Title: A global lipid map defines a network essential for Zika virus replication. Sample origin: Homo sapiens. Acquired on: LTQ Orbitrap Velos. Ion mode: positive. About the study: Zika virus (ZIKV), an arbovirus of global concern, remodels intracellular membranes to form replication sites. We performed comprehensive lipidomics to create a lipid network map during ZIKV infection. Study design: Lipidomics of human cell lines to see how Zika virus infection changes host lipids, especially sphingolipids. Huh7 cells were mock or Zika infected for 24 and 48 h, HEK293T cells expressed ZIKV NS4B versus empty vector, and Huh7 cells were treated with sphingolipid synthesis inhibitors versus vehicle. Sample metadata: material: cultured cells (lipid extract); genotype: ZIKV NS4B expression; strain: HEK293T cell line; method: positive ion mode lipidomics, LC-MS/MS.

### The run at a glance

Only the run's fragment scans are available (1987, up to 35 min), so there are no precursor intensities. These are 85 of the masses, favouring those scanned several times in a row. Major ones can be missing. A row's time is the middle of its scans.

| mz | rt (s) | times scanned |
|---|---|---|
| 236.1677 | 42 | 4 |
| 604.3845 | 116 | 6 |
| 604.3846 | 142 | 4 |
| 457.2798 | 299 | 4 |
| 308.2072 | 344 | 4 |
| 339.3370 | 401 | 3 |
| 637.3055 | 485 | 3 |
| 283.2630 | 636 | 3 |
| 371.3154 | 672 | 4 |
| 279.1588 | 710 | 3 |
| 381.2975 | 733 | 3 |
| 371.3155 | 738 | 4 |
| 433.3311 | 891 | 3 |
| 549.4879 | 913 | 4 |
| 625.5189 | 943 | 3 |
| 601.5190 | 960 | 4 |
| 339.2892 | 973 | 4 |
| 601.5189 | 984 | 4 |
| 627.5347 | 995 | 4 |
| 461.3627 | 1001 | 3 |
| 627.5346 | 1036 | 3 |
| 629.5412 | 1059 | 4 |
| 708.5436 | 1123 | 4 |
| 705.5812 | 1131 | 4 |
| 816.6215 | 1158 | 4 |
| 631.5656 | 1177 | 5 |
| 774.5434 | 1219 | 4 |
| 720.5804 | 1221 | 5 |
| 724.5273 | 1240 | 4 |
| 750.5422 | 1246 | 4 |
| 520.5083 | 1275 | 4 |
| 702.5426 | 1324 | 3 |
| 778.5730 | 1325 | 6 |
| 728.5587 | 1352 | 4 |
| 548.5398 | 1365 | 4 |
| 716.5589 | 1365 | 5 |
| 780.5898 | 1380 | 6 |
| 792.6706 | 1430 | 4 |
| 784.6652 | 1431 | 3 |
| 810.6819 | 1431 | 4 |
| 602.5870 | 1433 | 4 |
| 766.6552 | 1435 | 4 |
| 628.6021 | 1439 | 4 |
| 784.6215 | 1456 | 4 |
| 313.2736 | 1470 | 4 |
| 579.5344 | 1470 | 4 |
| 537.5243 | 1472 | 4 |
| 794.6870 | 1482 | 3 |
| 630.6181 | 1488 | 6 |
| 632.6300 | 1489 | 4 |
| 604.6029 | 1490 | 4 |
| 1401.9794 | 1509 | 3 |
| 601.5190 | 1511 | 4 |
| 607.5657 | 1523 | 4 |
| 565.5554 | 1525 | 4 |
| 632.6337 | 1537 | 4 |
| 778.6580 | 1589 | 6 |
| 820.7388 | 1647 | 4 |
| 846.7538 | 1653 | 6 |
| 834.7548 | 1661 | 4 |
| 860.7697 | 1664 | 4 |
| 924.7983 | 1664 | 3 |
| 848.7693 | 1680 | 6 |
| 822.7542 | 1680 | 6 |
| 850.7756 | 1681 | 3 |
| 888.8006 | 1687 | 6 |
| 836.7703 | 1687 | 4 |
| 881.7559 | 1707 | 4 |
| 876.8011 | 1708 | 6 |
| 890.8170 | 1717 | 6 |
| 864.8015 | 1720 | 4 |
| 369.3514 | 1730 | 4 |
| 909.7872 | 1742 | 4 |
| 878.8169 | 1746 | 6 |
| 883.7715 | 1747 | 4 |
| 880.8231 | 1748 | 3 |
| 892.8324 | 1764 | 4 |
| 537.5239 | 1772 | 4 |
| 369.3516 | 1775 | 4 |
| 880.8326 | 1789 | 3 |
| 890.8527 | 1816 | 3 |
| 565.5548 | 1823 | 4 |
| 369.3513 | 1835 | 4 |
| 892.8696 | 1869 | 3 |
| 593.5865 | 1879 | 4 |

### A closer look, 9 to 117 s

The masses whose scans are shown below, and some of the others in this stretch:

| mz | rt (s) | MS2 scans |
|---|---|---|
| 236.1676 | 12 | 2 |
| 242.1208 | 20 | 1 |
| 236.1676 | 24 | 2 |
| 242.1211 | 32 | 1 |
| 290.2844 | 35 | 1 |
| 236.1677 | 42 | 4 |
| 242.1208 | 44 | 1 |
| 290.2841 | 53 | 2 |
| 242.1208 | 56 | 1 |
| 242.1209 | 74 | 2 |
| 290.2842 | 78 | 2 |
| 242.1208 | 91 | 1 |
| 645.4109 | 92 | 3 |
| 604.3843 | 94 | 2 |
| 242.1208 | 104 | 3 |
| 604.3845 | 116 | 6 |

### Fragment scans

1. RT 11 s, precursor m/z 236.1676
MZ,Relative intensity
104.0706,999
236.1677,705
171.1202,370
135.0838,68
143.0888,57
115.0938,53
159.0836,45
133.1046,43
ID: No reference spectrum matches. Formula candidates: C11H26NO2S+, score 0.90. If right, neutral C11H25NO2S, [M+H]+. Under C11H26NO2S+: fragments: 171.1202 C10H19S+, 159.0836 C8H15OS+, 143.0888 C8H15S+, 135.0838 C6H15OS+, 133.1046 C7H17S+, 104.0706 C4H10NO2+.

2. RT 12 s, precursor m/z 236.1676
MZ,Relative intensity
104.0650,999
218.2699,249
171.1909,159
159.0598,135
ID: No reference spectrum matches. Formula candidates: C11H26NO2S+, score 0.17.

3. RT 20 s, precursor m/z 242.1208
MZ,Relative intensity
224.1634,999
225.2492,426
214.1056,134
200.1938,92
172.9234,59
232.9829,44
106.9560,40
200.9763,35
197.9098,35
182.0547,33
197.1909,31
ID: Tentative composition C12H20NO2S+. This scan alone may not settle the call. Some main peaks are unassigned, so the spectrum may be mixed.

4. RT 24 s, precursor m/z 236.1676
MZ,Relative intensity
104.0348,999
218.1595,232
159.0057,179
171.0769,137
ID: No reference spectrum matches. No formula scored well.

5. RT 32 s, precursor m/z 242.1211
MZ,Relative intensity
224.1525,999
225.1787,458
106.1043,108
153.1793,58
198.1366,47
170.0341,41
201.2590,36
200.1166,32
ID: Tentative composition C12H20NO2S+. This scan alone may not settle the call. Some main peaks are unassigned, so the spectrum may be mixed.

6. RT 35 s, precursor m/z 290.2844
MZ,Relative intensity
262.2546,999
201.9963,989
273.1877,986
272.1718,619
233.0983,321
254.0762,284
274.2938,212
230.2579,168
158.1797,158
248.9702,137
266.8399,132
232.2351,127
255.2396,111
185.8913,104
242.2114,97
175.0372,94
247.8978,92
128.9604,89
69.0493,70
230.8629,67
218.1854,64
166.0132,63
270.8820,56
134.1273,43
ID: Tentative composition C20H36N+. Some main peaks are unassigned, so the spectrum may be mixed.

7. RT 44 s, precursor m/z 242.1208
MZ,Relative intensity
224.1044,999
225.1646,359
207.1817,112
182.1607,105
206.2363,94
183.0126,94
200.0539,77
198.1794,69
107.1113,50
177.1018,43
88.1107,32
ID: Tentative composition C12H20NO2S+. This scan alone may not settle the call. Some main peaks are unassigned, so the spectrum may be mixed.

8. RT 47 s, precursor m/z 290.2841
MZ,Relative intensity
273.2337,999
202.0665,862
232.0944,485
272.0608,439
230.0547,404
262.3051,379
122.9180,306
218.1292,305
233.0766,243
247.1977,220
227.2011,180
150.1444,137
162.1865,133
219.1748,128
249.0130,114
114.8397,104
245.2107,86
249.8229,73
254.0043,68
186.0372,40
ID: Tentative composition C20H36N+. Some main peaks are unassigned, so the spectrum may be mixed.

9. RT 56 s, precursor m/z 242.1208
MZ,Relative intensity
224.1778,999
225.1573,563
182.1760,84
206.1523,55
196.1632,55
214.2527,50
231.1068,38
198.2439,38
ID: Tentative composition C12H20NO2S+. This scan alone may not settle the call. Some main peaks are unassigned, so the spectrum may be mixed.

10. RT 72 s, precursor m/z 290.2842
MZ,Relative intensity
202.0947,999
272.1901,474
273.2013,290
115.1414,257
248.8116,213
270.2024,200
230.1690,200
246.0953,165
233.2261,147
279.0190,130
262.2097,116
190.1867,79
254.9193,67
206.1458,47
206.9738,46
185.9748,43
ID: Tentative composition C20H36N+. This scan alone may not settle the call. Some main peaks are unassigned, so the spectrum may be mixed.

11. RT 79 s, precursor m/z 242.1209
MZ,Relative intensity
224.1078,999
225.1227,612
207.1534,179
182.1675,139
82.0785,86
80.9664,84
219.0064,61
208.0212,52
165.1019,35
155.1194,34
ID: Tentative composition C12H20NO2S+. This scan alone may not settle the call.

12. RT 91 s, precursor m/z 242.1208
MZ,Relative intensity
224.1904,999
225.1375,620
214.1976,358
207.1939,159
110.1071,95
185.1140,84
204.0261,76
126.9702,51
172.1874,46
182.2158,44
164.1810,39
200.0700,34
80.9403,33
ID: Tentative composition C12H20NO2S+. This scan alone may not settle the call. Some main peaks are unassigned, so the spectrum may be mixed.

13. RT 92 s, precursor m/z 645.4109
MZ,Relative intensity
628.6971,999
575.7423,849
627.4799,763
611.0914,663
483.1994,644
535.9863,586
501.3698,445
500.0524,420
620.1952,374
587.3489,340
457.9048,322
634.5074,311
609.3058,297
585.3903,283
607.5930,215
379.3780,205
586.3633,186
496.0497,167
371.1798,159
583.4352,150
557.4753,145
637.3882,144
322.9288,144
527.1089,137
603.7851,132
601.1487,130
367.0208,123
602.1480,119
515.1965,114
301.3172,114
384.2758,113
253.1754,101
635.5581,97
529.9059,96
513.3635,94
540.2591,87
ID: Composition C36H57N2O8+; not identified further. Another ion of the same compound would help confirm this. Some main peaks are unassigned, so the spectrum may be mixed.

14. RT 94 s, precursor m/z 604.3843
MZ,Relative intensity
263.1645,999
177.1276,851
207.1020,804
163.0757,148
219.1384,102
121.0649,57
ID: Likely Cc1cc(CCC(=O)OCCOCCOCCOC(=O)CCc2cc(C)c(O)c(C(C)(C)C)c2)cc(C(C)(C)C)c1O (C34H50O8, [M+NH4]+). Likely class: Benzene and substituted derivatives.
Candidates for C34H50O8 [M+NH4]+, with the chance of each:
Cc1cc(CCC(=O)OCCOCCOCCOC(=O)CCc2cc(C)c(O)c(C(C)(C)C)c2)cc(C(C)(C)C)c1O, p=0.83
not listed, p=0.17
Peaks:
263.1645 C16H23O3+
219.1384 C14H19O2+
207.1020 C12H15O3+
177.1276 C12H17O+
163.0757 C10H11O2+
121.0649 C8H9O+

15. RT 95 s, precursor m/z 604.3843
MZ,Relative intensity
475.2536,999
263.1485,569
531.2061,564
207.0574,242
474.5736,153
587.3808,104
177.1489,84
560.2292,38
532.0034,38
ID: Composition C34H54NO8+; not identified further. This scan alone may not settle the call.

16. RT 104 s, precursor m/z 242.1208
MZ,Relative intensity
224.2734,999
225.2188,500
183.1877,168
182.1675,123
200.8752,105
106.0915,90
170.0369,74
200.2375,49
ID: Tentative composition C12H20NO2S+. This scan alone may not settle the call. Some main peaks are unassigned, so the spectrum may be mixed.

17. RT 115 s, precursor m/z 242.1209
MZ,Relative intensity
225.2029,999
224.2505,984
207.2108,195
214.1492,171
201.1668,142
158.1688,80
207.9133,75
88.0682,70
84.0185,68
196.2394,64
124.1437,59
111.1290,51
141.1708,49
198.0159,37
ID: Tentative composition C12H20NO2S+. This scan alone may not settle the call. Some main peaks are unassigned, so the spectrum may be mixed.

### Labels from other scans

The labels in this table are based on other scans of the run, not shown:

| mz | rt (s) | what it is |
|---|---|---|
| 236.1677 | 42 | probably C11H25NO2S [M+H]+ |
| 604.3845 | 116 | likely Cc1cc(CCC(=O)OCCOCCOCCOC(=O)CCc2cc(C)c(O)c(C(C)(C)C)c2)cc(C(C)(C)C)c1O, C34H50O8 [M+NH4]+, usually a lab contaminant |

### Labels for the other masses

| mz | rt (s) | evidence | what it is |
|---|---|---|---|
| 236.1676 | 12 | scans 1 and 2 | no label |
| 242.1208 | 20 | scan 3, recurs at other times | tentatively C12H20NO2S+ (the spectrum may be mixed) (perhaps background, or a peak's tail) |
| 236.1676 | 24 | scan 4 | no label |
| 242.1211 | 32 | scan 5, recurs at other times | tentatively C12H20NO2S+ (the spectrum may be mixed) (perhaps background, or a peak's tail) |
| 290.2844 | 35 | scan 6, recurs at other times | tentatively C20H36N+ (the spectrum may be mixed) (perhaps background, or a peak's tail) |
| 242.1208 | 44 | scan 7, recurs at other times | tentatively C12H20NO2S+ (the spectrum may be mixed) (perhaps background, or a peak's tail) |
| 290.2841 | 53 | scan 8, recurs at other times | tentatively C20H36N+ (the spectrum may be mixed) (perhaps background, or a peak's tail) |
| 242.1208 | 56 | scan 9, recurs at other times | tentatively C12H20NO2S+ (the spectrum may be mixed) (perhaps background, or a peak's tail) |
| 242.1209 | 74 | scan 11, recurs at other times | tentatively C12H20NO2S+ (perhaps background, or a peak's tail) |
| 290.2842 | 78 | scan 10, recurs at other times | tentatively C20H36N+ (the spectrum may be mixed) (perhaps background, or a peak's tail) |
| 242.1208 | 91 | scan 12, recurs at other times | tentatively C12H20NO2S+ (the spectrum may be mixed) (perhaps background, or a peak's tail) |
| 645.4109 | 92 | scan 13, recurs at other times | probably C36H57N2O8+ (the spectrum may be mixed) (perhaps background, or a peak's tail) |
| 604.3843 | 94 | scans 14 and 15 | likely Cc1cc(CCC(=O)OCCOCCOCCOC(=O)CCc2cc(C)c(O)c(C(C)(C)C)c2)cc(C(C)(C)C)c1O, C34H50O8 [M+NH4]+, usually a lab contaminant |
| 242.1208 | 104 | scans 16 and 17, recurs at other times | tentatively C12H20NO2S+ (the spectrum may be mixed) (perhaps background, or a peak's tail) |